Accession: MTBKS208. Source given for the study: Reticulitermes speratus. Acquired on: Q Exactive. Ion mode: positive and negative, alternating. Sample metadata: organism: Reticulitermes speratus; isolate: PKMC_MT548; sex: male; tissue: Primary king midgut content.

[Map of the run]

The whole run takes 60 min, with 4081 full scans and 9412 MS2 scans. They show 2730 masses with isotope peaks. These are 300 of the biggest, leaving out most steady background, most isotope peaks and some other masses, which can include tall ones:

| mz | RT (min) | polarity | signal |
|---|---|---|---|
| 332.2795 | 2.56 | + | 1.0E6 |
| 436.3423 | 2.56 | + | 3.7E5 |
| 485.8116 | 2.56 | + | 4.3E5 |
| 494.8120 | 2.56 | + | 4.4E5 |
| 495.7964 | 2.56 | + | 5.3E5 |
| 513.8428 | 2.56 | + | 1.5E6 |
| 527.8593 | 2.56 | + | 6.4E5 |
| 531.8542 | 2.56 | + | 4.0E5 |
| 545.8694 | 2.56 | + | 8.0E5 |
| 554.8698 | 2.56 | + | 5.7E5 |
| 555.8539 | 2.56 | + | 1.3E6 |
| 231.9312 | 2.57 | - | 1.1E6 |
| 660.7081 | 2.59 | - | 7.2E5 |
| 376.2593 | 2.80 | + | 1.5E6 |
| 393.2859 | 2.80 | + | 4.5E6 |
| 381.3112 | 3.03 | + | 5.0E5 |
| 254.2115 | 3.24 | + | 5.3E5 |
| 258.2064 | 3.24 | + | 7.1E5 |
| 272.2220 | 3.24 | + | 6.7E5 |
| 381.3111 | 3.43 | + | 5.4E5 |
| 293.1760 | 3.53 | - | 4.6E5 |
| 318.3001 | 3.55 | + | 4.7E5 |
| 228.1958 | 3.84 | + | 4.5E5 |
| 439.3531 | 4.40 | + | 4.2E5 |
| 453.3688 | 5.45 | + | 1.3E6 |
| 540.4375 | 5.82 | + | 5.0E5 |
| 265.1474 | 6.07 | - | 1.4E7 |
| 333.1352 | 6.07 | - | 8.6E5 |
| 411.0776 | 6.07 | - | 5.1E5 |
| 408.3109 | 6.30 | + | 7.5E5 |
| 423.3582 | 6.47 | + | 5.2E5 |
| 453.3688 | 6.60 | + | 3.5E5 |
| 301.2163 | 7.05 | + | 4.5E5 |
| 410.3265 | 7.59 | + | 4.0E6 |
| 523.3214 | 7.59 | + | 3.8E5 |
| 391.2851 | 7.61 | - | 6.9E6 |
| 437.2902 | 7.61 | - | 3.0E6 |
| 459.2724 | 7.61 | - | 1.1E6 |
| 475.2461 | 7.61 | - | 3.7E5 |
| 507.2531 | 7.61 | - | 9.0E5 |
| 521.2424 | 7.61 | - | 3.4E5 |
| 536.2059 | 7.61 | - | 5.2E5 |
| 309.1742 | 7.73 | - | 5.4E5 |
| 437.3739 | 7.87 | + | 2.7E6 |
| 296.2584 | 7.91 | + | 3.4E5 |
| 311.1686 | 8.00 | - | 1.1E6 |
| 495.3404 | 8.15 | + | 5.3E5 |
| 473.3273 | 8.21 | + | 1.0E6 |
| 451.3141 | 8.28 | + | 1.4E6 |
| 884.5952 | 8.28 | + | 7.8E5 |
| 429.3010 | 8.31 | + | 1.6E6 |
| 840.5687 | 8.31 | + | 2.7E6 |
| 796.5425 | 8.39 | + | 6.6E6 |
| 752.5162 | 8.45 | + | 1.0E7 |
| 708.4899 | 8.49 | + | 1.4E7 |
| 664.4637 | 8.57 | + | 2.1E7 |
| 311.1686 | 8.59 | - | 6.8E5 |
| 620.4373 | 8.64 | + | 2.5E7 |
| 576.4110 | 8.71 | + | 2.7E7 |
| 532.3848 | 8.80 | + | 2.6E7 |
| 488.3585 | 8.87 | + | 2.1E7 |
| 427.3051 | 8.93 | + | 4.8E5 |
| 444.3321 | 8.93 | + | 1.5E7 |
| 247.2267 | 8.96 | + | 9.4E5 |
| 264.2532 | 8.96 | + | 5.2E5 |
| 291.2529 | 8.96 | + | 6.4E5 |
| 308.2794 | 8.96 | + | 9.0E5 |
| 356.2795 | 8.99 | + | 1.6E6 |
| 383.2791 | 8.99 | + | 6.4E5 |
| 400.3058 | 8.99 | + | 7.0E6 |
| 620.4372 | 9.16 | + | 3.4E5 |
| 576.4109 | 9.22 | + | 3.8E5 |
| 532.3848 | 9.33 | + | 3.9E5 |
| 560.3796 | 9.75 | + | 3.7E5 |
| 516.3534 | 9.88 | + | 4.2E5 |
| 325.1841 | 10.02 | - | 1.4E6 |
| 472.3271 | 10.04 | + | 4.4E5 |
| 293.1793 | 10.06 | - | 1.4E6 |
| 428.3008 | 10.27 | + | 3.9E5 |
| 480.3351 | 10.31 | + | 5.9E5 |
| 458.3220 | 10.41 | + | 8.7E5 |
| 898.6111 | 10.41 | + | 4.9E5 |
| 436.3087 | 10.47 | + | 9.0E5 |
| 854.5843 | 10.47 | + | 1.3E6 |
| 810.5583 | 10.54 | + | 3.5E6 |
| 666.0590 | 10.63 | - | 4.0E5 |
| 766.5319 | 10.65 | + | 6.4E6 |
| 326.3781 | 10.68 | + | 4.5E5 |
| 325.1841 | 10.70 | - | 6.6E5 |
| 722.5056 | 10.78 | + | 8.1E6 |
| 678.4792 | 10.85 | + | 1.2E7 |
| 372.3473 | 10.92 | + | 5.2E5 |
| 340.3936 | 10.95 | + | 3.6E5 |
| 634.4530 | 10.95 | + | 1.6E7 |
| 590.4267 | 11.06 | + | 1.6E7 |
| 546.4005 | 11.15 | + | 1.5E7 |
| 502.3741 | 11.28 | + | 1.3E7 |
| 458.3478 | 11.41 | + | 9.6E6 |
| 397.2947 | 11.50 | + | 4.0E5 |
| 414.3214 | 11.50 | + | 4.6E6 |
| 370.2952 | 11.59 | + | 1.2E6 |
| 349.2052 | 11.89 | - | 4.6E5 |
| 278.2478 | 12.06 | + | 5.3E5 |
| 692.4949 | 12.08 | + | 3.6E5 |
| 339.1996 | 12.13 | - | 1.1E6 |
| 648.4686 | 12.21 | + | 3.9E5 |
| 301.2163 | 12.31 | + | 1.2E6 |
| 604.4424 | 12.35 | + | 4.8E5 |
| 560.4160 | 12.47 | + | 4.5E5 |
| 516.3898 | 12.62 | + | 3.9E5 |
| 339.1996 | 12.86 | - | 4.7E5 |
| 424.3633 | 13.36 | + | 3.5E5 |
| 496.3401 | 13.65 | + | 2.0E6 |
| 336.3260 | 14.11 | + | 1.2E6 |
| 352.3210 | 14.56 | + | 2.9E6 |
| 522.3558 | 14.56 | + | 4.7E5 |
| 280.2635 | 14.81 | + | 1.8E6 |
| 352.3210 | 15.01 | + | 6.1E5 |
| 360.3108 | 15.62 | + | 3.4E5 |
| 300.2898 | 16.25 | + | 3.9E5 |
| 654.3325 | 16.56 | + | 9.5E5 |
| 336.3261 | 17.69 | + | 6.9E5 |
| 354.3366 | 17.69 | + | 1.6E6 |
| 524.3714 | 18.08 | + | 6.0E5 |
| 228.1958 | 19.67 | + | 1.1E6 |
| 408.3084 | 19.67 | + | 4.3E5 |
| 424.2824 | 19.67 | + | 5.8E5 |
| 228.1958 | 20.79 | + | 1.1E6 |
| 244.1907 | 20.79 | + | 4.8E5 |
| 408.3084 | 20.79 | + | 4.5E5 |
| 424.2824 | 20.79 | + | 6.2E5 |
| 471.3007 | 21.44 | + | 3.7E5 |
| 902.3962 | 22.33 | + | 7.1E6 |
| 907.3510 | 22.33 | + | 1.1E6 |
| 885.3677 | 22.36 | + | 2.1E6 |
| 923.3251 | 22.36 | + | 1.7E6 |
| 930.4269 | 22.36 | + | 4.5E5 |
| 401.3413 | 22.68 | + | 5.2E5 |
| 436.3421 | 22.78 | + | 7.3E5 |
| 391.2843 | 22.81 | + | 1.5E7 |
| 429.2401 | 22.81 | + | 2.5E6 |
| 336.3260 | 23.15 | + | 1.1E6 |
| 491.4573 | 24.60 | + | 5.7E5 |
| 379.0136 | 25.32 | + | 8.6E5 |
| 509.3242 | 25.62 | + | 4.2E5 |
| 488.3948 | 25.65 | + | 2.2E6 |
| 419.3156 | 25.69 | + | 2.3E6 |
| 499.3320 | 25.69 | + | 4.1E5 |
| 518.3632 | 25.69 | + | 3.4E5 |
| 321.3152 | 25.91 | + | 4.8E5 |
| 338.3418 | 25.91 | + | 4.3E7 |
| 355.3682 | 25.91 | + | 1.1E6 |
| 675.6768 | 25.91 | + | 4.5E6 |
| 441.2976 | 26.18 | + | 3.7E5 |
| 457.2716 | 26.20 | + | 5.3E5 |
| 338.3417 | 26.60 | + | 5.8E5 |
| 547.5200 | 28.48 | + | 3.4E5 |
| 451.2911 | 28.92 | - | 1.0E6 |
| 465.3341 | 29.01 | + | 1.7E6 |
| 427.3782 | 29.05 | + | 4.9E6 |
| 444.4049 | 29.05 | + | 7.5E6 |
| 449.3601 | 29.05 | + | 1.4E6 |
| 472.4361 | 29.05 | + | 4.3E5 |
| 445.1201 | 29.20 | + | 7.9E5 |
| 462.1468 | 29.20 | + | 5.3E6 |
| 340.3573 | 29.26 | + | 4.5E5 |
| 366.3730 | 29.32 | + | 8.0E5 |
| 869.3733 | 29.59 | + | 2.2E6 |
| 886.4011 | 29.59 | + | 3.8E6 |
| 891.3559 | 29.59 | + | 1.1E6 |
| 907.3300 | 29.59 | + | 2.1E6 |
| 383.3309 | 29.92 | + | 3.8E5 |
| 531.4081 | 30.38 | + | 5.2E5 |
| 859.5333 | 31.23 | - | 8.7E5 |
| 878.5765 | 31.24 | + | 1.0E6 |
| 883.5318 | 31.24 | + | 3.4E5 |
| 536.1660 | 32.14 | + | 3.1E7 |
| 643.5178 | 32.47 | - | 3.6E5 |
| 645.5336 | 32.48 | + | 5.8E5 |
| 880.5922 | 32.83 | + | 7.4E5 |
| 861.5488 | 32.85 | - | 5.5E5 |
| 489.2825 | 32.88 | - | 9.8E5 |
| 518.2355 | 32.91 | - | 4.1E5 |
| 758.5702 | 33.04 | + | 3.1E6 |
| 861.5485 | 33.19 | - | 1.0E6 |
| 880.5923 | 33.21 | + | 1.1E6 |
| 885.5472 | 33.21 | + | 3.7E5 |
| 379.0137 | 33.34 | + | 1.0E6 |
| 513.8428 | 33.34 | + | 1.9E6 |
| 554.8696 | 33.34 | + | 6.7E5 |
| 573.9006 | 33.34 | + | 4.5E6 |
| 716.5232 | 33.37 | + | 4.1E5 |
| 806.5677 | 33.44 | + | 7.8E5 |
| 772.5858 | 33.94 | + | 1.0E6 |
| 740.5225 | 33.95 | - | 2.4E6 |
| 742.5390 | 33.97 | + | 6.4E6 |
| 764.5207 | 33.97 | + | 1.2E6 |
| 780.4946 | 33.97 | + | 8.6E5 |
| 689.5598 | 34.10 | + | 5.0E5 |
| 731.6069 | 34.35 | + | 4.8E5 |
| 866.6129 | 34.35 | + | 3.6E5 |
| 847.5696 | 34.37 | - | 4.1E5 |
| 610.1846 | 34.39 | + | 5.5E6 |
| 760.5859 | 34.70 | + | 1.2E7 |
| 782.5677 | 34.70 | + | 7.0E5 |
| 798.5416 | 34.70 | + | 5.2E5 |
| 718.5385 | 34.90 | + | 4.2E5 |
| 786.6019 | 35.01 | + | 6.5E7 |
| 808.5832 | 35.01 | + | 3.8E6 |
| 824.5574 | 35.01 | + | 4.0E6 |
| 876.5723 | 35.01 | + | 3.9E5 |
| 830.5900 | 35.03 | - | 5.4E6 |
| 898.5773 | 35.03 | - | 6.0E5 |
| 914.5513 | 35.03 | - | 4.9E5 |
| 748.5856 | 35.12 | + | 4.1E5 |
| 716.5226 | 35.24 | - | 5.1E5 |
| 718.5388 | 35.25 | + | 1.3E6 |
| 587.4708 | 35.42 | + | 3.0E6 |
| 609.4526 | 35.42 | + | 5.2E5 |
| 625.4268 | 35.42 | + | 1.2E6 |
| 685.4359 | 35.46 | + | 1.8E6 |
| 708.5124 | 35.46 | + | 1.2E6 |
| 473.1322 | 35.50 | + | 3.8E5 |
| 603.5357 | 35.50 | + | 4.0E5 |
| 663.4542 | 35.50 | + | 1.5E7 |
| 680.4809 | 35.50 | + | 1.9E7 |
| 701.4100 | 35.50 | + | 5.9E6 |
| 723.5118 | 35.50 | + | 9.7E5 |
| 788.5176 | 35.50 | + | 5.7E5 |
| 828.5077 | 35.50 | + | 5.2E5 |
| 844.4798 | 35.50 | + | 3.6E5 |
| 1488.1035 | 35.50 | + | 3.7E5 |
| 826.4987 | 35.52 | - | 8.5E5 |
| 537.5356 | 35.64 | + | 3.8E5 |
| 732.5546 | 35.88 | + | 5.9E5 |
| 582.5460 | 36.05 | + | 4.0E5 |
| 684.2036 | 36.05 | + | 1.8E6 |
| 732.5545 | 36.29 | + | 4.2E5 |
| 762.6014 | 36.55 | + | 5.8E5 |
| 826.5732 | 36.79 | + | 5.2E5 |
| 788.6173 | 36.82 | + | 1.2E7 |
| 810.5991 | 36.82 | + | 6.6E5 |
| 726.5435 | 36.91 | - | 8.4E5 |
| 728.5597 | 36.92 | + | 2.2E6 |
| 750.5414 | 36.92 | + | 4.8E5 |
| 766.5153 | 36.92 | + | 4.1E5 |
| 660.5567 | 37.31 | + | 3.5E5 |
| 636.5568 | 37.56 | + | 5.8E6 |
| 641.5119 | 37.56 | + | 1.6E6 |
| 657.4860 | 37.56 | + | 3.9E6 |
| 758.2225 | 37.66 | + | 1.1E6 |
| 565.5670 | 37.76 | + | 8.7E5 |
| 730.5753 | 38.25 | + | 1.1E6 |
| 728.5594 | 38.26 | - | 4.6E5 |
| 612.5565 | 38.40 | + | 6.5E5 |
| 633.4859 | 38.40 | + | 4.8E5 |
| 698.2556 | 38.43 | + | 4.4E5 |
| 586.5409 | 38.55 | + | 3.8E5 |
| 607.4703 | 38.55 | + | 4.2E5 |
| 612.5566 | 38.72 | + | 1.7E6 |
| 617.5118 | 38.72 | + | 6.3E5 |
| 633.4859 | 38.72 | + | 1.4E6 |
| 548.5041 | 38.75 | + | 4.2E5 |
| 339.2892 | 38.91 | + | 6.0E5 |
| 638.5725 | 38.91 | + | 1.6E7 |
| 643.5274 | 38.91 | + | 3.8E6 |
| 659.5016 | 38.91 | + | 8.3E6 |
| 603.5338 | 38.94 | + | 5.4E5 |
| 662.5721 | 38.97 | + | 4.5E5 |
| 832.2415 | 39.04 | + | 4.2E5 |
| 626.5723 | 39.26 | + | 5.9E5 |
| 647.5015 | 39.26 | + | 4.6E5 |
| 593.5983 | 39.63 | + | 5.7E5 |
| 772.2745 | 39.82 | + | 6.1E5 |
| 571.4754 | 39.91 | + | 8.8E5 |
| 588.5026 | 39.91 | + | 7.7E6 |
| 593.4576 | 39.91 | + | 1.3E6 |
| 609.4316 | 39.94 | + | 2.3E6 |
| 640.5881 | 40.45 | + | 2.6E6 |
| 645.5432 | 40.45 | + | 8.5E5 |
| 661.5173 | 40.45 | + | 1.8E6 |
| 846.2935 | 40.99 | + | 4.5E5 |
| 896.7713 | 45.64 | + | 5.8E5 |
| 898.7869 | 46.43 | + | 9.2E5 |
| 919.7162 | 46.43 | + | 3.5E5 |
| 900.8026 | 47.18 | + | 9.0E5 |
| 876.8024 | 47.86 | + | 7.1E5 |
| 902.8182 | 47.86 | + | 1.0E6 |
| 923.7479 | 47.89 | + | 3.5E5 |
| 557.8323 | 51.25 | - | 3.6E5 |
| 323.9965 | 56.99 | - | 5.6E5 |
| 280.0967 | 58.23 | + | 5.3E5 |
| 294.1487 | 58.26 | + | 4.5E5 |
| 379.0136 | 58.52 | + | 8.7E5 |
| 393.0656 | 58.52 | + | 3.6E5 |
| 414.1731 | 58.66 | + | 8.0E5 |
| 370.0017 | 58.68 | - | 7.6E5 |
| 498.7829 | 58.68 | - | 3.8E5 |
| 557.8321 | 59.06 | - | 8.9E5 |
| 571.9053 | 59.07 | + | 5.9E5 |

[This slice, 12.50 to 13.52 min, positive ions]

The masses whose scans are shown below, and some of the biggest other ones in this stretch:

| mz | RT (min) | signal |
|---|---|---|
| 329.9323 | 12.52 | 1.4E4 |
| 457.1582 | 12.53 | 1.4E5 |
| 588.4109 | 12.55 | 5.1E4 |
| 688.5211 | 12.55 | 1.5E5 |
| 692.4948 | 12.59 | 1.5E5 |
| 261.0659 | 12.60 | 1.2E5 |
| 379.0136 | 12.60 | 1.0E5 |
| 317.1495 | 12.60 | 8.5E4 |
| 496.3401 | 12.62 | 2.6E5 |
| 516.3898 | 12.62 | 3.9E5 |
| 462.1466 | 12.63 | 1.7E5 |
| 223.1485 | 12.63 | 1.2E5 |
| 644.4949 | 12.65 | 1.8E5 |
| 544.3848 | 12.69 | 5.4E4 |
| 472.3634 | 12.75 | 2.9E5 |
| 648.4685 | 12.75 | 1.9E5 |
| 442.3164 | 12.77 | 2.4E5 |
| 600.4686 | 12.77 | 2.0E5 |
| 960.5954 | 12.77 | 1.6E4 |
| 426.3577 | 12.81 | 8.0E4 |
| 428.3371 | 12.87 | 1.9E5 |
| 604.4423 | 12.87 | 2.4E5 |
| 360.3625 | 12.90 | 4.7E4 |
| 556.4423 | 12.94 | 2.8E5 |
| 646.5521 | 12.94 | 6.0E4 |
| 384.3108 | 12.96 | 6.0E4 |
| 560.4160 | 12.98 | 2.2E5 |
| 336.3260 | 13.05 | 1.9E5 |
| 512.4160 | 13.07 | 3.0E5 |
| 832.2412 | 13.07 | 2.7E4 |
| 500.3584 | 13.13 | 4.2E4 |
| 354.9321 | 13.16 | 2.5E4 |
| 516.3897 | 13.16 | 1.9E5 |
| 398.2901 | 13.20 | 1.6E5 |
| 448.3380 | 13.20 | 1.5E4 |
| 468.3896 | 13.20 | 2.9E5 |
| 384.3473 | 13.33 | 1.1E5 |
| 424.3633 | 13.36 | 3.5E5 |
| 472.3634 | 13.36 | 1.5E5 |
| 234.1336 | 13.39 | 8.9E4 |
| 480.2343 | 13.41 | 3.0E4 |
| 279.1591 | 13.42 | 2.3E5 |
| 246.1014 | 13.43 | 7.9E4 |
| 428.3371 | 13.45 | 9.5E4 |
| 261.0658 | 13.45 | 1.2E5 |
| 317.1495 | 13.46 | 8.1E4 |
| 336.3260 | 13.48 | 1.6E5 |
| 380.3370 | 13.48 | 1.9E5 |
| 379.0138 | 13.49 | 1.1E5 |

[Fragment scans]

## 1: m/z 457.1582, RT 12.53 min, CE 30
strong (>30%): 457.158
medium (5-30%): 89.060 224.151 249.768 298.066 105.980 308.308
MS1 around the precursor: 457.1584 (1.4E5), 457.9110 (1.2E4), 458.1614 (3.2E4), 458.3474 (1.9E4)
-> Ion formula C21H26N2NaO8+; adduct and structure open. This ion alone may not settle the call.

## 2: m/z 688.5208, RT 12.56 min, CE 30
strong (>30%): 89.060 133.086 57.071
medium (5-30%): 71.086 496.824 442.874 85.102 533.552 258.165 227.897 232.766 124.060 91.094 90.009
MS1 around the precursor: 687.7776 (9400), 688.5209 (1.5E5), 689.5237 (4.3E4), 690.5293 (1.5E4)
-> Tentatively CCCCCCCCCCCCOCCOCCOCCOCCOCCOCCOCCOCCOCCOCCOCCO or a related isomer (C34H70O12, [M+NH4]+). (p = 0.51).
Peak formulas, by exact mass: 133.086 C6H13O3+ | 89.060 C4H9O2+ | 85.102 C6H13+ | 71.086 C5H11+ | 57.071 C4H9+

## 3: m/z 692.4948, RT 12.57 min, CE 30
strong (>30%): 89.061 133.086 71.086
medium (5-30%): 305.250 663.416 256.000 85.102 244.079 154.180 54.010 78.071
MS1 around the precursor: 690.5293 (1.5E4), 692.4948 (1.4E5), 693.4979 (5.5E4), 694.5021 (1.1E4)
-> No annotation.

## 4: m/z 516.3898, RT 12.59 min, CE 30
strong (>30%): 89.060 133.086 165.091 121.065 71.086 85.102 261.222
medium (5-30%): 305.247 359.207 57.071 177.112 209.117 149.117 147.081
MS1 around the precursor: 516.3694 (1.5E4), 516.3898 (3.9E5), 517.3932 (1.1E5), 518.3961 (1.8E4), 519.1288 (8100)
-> Tentatively CCCCCCCCCCc1ccc(OCCOCCOCCOCCOCCOCCO)cc1 or a related isomer (C28H50O7, [M+NH4]+). (p = 0.52).
Possible structures for C28H50O7 [M+NH4]+ (probability): 0.30 CCCCCCCCCCc1ccc(OCCOCCOCCOCCOCCOCCO)cc1 | 0.03 CCCCCCCC(C)(C)c1ccc(OCCOCCOCCOCCOCCOCCO)cc1 (in silico) | 0.67 something else
Peak formulas, by exact mass: 359.207 C18H31O7+ | 261.222 C18H29O+ | 209.117 C12H17O3+ | 165.091 C10H13O2+ | 149.117 C7H17O3+ | 147.081 C10H11O+ | 121.065 C8H9O+ | 85.102 C6H13+ | 71.086 C5H11+ | 57.071 C4H9+

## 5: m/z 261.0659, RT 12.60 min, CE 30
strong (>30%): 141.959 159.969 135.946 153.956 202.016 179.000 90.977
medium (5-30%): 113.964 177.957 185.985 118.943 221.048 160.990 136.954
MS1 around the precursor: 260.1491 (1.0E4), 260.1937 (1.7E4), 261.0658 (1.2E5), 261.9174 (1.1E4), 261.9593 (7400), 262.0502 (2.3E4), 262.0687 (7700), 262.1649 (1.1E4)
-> Likely iron adduct ion: FeC9H19NO4+. (p = 0.83)

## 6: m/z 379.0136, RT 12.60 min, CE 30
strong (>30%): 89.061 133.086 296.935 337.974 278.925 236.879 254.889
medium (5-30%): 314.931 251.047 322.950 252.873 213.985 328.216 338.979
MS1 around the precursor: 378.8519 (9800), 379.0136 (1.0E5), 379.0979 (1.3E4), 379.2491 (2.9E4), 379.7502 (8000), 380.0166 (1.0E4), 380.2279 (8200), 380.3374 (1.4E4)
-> Likely inorganic or metal-containing ion. (p = 0.80)

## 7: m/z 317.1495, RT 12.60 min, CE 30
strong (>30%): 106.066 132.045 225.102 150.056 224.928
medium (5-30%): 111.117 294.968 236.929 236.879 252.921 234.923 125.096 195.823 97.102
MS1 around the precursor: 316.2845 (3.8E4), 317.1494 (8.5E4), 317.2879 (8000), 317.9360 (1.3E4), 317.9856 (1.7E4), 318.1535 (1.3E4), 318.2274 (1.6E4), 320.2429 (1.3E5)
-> No annotation.

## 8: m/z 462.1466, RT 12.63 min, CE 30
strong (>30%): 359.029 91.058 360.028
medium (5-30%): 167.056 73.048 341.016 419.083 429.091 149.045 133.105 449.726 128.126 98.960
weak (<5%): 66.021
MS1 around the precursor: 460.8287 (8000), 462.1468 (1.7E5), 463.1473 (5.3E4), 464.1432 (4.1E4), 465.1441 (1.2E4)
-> Likely siloxane background ion. (p = 0.95)

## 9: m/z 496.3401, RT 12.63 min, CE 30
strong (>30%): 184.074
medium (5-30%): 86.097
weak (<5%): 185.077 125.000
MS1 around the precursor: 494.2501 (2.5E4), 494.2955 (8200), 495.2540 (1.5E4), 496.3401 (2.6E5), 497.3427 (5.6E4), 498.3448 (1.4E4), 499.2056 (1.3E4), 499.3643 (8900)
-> Ion formula C24H51NO7P+; adduct and structure open. (p = 1.00).
Peak formulas, by exact mass: 184.074 C5H15NO4P+ | 86.097 C5H12N+

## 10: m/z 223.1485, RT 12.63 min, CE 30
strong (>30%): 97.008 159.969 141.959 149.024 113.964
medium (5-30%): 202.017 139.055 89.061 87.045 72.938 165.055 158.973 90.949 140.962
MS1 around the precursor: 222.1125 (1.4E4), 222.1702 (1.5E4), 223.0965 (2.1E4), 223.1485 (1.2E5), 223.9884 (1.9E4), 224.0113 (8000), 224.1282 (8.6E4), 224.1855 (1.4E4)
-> No annotation.

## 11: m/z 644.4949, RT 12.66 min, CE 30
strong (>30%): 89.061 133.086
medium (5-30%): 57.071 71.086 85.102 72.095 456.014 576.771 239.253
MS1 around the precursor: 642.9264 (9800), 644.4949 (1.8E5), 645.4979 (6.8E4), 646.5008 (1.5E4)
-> Tentatively CCCCCCCCCCCCOCCOCCOCCOCCOCCOCCOCCOCCOCCOCCO or a related isomer (C32H66O11, [M+NH4]+). (p = 0.51). Likely class: Organooxygen compounds.
Peak formulas, by exact mass: 133.086 C6H13O3+ | 89.061 C4H9O2+ | 85.102 C6H13+ | 71.086 C5H11+ | 57.071 C4H9+

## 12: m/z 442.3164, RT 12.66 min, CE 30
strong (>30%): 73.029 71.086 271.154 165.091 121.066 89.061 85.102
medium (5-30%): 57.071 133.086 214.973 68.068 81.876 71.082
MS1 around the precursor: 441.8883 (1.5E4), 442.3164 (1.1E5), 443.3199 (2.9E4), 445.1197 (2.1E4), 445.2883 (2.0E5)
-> Likely formula C24H40O6 ([M+NH4]+, ion C24H44NO6+). (p = 0.85).
Peak formulas, by exact mass: 271.154 C14H23O5+ | 165.091 C10H13O2+ | 121.066 C8H9O+ | 85.102 C6H13+ | 73.029 C3H5O2+ | 71.086 C5H11+ | 57.071 C4H9+

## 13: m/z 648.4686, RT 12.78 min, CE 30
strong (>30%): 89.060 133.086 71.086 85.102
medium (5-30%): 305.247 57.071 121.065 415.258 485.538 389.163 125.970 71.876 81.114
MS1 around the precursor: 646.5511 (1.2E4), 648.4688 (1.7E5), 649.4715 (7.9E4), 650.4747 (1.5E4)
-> Ion formula C34H66NO10+; adduct and structure open. (p = 0.97).
Peak formulas, by exact mass: 415.258 C21H37NO7+• | 305.247 C20H33O2+ | 121.065 C8H9O+ | 85.102 C6H13+ | 71.086 C5H11+ | 57.071 C4H9+

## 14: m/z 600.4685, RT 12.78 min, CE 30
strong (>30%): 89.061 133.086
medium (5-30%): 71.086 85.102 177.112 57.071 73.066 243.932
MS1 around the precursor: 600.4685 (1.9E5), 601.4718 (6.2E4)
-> C30H62O10, seen as [M+NH4]+. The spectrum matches Polidocanol, CCCCCCCCCCCCOCCOCCOCCOCCOCCOCCOCCOCCOCCO (MSI level 2). Chain, branch and double-bond positions are not determined. Compound class: Organic oxygen compounds > Organooxygen compounds.
Peak formulas, by exact mass: 177.112 C8H17O4+ | 133.086 C6H13O3+ | 89.061 C4H9O2+ | 85.102 C6H13+ | 73.066 C4H9O+ | 71.086 C5H11+ | 57.071 C4H9+

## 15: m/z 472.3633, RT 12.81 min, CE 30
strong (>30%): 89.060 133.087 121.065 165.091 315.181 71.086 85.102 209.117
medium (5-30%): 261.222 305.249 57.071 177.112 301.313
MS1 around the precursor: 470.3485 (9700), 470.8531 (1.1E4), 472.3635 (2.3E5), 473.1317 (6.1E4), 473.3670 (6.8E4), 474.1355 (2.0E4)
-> Likely formula C26H46O6 ([M+NH4]+, ion C26H50NO6+). (p = 0.98). Likely class: Benzene and substituted derivatives.
Possible structures for C26H46O6 [M+NH4]+ (probability): 0.07 CCCCCCCC(C)(C)c1ccc(OCCOCCOCCOCCOCCO)cc1 (in silico) | 0.06 CCCCCCCCCCc1ccc(OCCOCCOCCOCCOCCO)cc1 (in silico) | 0.87 something else
Peak formulas, by exact mass: 315.181 C16H27O6+ | 209.117 C12H17O3+ | 165.091 C10H13O2+ | 121.065 C8H9O+ | 85.102 C6H13+ | 71.086 C5H11+ | 57.071 C4H9+

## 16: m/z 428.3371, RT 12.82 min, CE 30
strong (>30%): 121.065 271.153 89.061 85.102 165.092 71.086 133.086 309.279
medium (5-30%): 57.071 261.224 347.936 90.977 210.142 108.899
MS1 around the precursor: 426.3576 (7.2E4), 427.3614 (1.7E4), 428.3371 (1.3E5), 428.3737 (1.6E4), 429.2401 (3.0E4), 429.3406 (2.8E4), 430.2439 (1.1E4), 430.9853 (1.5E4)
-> Likely formula C24H42O5 ([M+NH4]+, ion C24H46NO5+). (p = 0.95).
Peak formulas, by exact mass: 309.279 C20H37O2+ | 165.092 C10H13O2+ | 121.065 C8H9O+ | 85.102 C6H13+ | 71.086 C5H11+ | 57.071 C4H9+

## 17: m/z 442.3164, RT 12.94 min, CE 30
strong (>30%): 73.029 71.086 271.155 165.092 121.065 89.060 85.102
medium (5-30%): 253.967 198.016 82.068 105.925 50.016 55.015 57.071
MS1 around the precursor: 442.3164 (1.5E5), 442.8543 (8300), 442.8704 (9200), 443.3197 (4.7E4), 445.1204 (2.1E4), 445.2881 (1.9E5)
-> Likely formula C24H40O6 ([M+NH4]+, ion C24H44NO6+). (p = 0.85).
Peak formulas, by exact mass: 271.155 C14H23O5+ | 165.092 C10H13O2+ | 121.065 C8H9O+ | 85.102 C6H13+ | 73.029 C3H5O2+ | 71.086 C5H11+ | 57.071 C4H9+

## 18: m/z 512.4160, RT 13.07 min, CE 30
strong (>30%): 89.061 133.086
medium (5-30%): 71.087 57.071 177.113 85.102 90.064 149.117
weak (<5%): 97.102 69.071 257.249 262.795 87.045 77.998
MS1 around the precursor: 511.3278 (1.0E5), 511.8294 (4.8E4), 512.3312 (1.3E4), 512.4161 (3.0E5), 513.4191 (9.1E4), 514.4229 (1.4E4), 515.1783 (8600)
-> Tentatively Dodecylheptaglycol, CCCCCCCCCCCCOCCOCCOCCOCCOCCOCCOCCO or a related isomer (C26H54O8, [M+NH4]+). (p = 0.52). Likely class: Organooxygen compounds.
Peak formulas, by exact mass: 177.113 C8H17O4+ | 149.117 C7H17O3+ | 133.086 C6H13O3+ | 89.061 C4H9O2+ | 85.102 C6H13+ | 71.087 C5H11+ | 57.071 C4H9+

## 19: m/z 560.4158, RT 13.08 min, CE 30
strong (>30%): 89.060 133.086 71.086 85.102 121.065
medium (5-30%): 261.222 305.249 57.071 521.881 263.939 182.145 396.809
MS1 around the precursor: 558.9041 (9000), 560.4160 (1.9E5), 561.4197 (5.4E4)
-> Likely formula C30H54O8 ([M+NH4]+, ion C30H58NO8+). (p = 0.95).
Possible structures for C30H54O8 [M+NH4]+ (probability): 0.14 CCCCCCCCCCc1ccc(OCCOCCOCCOCCOCCOCCOCCO)cc1 (in silico) | 0.04 CCCCCCCC(C)(C)c1ccc(OCCOCCOCCOCCOCCOCCOCCO)cc1 (in silico) | 0.82 something else
Peak formulas, by exact mass: 305.249 C20H33O2+ | 261.222 C18H29O+ | 121.065 C8H9O+ | 85.102 C6H13+ | 71.086 C5H11+ | 57.071 C4H9+

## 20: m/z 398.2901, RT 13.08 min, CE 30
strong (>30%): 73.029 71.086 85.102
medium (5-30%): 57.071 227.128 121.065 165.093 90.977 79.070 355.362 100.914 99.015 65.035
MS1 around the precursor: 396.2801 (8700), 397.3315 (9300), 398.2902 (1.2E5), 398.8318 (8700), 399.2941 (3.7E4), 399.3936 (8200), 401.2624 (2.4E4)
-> Likely formula C22H36O5 ([M+NH4]+, ion C22H40NO5+). (p = 0.91).
Peak formulas, by exact mass: 227.128 C12H19O4+ | 121.065 C8H9O+ | 85.102 C6H13+ | 73.029 C3H5O2+ | 71.086 C5H11+ | 57.071 C4H9+

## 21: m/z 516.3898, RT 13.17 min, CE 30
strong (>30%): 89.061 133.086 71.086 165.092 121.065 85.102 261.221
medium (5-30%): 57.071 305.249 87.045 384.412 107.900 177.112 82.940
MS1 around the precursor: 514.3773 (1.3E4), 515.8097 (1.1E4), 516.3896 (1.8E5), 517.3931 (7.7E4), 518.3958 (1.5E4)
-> Likely formula C28H50O7 ([M+NH4]+, ion C28H54NO7+). (p = 0.97).
Possible structures for C28H50O7 [M+NH4]+ (probability): 0.10 CCCCCCCCCCc1ccc(OCCOCCOCCOCCOCCOCCO)cc1 | 0.90 something else
Peak formulas, by exact mass: 165.092 C10H13O2+ | 121.065 C8H9O+ | 87.045 C4H7O2+ | 85.102 C6H13+ | 71.086 C5H11+ | 57.071 C4H9+

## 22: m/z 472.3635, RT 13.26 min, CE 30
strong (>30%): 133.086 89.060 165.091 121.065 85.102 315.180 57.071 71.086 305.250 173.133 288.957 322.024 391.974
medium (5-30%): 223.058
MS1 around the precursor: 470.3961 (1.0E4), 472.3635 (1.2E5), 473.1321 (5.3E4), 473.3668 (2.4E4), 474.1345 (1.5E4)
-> Likely formula C26H46O6 ([M+NH4]+, ion C26H50NO6+). (p = 0.94).
Peak formulas, by exact mass: 173.133 C13H17+ | 165.091 C10H13O2+ | 121.065 C8H9O+ | 85.102 C6H13+ | 71.086 C5H11+ | 57.071 C4H9+

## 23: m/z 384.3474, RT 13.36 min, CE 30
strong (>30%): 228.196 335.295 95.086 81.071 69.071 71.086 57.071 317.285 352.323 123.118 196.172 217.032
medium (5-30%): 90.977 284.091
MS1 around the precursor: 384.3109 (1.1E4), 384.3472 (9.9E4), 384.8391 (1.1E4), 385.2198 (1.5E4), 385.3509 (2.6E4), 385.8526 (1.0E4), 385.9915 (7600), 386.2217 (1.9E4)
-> Best ion formula, uncertain: C23H46NO3+. (p = 0.87).
Peak formulas, by exact mass: 335.295 C22H39O2+ | 317.285 C22H37O+ | 228.196 C13H26NO2+ | 123.118 C9H15+ | 95.086 C7H11+ | 81.071 C6H9+ | 71.086 C5H11+ | 69.071 C5H9+ | 57.071 C4H9+

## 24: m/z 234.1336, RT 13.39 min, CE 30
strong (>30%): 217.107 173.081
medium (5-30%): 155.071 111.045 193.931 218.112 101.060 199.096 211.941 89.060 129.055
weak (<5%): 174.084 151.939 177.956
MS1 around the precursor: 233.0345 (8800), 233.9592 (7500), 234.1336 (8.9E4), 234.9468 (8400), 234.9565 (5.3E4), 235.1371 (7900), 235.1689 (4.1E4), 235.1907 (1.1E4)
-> [M+NH4]+ of C10H16O5; probably Lactone G (AA-DEG), O=C1CCCCC(=O)OCCOCCO1 or a near isomer. (p = 0.81).
Possible structures for C10H16O5 [M+NH4]+ (probability): 0.42 Lactone G (AA-DEG), O=C1CCCCC(=O)OCCOCCO1 | 0.58 something else
Peak formulas, by exact mass: 217.107 C10H17O5+ (loss of NH3) | 199.096 C10H15O4+ (loss of H2O + NH3) | 173.081 C8H13O4+ (loss of C2H7NO) | 155.071 C8H11O3+ | 129.055 C6H9O3+ | 111.045 C6H7O2+ | 101.060 C5H9O2+ | 89.060 C4H9O2+

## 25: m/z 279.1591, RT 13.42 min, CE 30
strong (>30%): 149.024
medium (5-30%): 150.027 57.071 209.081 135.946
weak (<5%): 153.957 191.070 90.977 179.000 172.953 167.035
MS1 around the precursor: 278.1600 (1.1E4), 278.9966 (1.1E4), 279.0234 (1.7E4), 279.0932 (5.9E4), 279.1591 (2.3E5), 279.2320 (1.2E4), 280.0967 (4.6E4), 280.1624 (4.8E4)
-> Likely formula C16H22O4 ([M+H]+, ion C16H23O4+). (p = 0.93). Likely class: Benzene and substituted derivatives. A better scan would help confirm this.
Peak formulas, by exact mass: 209.081 C11H13O4+ (loss of C5H10) | 149.024 C8H5O3+ | 57.071 C4H9+

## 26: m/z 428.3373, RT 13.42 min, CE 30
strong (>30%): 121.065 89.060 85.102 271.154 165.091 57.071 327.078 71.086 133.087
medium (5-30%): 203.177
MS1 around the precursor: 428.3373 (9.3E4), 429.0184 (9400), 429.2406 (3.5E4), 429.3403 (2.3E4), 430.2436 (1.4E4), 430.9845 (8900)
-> Likely formula C24H42O5 ([M+NH4]+, ion C24H46NO5+). (p = 0.96).
Peak formulas, by exact mass: 165.091 C10H13O2+ | 121.065 C8H9O+ | 85.102 C6H13+ | 71.086 C5H11+ | 57.071 C4H9+

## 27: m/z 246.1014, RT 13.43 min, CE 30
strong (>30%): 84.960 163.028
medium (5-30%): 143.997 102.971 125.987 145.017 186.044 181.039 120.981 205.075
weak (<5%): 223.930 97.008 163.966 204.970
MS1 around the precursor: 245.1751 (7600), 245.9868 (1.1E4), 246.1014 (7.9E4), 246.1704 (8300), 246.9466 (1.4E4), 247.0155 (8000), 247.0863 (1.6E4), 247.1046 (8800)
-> Likely calcium adduct ion: CaC9H20NO4+. (p = 0.85)

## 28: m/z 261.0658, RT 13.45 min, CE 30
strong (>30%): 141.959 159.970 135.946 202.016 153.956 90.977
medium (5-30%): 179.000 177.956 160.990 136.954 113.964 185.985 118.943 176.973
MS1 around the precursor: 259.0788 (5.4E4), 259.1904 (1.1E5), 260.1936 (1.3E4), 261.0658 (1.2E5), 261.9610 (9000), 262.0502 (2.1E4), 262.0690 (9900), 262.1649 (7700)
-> Likely iron adduct ion: FeC9H19NO4+. (p = 0.83)

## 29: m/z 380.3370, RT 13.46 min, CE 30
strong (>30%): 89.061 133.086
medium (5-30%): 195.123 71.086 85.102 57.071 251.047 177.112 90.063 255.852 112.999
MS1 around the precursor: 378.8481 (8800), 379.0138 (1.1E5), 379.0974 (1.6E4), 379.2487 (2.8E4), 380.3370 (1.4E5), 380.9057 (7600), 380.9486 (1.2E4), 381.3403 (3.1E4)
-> [M+NH4]+ of C20H42O5; probably 3,6,9,12-Tetraoxatetracosan-1-ol, CCCCCCCCCCCCOCCOCCOCCOCCO or a near isomer. (p = 0.79).
Peak formulas, by exact mass: 195.123 C8H19O5+ | 85.102 C6H13+ | 71.086 C5H11+ | 57.071 C4H9+

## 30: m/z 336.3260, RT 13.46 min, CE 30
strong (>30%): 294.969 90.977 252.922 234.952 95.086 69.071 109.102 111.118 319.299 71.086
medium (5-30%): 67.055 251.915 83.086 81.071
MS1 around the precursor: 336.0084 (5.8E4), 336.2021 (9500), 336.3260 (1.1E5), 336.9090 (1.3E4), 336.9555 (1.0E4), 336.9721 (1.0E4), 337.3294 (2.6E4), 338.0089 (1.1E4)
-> Best ion formula, uncertain: C22H42NO+. Much of the strong signal is not assigned to this ion.

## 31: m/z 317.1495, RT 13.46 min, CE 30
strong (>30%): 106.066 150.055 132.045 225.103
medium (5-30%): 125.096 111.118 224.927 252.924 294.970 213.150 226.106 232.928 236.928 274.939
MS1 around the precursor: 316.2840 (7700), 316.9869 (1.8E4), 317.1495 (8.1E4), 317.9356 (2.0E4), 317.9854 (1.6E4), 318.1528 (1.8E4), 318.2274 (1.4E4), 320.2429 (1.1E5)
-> Ranked ion formulas (unconfirmed): C17H21N2O4+ 0.82. Top candidate: [M+H]+ of C17H20N2O4. Under C17H21N2O4+: peaks explained: 225.103 C14H13N2O+, 150.055 C8H8NO2+, 132.045 C8H6NO+, 125.096 C8H13O+, 111.118 C8H15+, 106.066 C7H8N+.

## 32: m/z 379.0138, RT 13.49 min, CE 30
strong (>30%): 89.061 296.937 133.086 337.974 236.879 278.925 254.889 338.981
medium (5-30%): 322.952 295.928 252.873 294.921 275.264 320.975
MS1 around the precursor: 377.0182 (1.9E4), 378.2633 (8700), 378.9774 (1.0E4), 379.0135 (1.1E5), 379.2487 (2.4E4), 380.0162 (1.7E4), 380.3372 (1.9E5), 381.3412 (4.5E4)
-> Likely inorganic or metal-containing ion. (p = 0.80)

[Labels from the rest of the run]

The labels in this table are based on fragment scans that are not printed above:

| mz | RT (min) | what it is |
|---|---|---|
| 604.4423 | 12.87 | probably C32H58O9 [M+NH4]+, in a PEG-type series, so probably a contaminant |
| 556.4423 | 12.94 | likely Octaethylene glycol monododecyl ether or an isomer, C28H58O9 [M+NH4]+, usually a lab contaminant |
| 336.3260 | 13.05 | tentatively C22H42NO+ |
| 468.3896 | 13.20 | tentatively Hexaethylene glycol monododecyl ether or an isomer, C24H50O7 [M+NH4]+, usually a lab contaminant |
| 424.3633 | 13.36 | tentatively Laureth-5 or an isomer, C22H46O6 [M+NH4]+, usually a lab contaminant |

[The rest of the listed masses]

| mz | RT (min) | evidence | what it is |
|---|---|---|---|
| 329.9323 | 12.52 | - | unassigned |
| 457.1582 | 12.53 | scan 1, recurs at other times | probably C21H26N2NaO8+ (perhaps background, or a peak's tail) |
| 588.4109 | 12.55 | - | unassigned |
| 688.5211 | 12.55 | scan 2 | tentatively CCCCCCCCCCCCOCCOCCOCCOCCOCCOCCOCCOCCOCCOCCOCCO or an isomer, C34H70O12 [M+NH4]+, usually a lab contaminant |
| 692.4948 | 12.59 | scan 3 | unassigned |
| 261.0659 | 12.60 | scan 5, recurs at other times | probably an iron adduct ion (perhaps background, or a peak's tail) |
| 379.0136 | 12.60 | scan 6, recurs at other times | probably an inorganic or metal-containing ion (perhaps background, or a peak's tail) |
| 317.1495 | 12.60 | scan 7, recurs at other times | unassigned (perhaps background, or a peak's tail) |
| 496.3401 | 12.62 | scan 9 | C24H51NO7P+ |
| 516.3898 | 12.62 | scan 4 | tentatively CCCCCCCCCCc1ccc(OCCOCCOCCOCCOCCOCCO)cc1 or an isomer, C28H50O7 [M+NH4]+, usually a lab contaminant |
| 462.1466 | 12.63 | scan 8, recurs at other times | probably a siloxane background ion (perhaps background, or a peak's tail) |
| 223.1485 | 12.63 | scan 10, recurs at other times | unassigned (perhaps background, or a peak's tail) |
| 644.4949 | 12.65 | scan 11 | tentatively CCCCCCCCCCCCOCCOCCOCCOCCOCCOCCOCCOCCOCCOCCO or an isomer, C32H66O11 [M+NH4]+, usually a lab contaminant |
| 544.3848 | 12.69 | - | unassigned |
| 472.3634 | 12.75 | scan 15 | probably C26H46O6 [M+NH4]+, in a PEG-type series, so probably a contaminant |
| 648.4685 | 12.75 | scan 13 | C34H66NO10+ |
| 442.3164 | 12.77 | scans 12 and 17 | probably C24H40O6 [M+NH4]+, in a PEG-type series, so probably a contaminant |
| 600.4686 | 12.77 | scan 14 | putatively Polidocanol or an isomer, C30H62O10 [M+NH4]+, usually a lab contaminant |
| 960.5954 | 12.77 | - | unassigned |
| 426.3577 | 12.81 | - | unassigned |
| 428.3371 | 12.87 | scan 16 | probably C24H42O5 [M+NH4]+, in a PEG-type series, so probably a contaminant |
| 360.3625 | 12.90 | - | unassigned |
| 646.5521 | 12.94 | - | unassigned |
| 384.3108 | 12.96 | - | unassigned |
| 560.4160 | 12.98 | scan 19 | probably C30H54O8 [M+NH4]+ |
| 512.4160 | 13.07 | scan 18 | tentatively Dodecylheptaglycol or an isomer, C26H54O8 [M+NH4]+, usually a lab contaminant |
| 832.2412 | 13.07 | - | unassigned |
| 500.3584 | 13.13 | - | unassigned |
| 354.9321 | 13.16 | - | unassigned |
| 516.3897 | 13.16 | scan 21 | probably C28H50O7 [M+NH4]+ |
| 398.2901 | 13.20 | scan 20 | probably C22H36O5 [M+NH4]+, in a PEG-type series, so probably a contaminant |
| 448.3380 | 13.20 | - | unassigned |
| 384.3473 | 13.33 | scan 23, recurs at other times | tentatively C23H46NO3+ (perhaps background, or a peak's tail) |
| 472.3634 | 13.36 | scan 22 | probably C26H46O6 [M+NH4]+, in a PEG-type series, so probably a contaminant |
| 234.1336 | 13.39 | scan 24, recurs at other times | likely Lactone G (AA-DEG) or an isomer, C10H16O5 [M+NH4]+, usually a lab contaminant (perhaps background, or a peak's tail) |
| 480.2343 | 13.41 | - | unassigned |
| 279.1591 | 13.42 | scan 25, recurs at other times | probably C16H22O4 [M+H]+ (perhaps background, or a peak's tail) |
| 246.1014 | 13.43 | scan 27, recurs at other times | probably a calcium adduct ion (perhaps background, or a peak's tail) |
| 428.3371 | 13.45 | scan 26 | probably C24H42O5 [M+NH4]+ |
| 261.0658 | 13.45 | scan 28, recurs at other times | probably an iron adduct ion (perhaps background, or a peak's tail) |
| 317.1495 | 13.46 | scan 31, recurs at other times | unassigned (perhaps background, or a peak's tail) |
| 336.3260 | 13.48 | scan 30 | tentatively C22H42NO+ (the spectrum may be mixed) |
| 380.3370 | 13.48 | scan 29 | likely 3,6,9,12-Tetraoxatetracosan-1-ol or an isomer, C20H42O5 [M+NH4]+, usually a lab contaminant |
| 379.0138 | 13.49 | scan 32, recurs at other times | probably an inorganic or metal-containing ion (perhaps background, or a peak's tail) |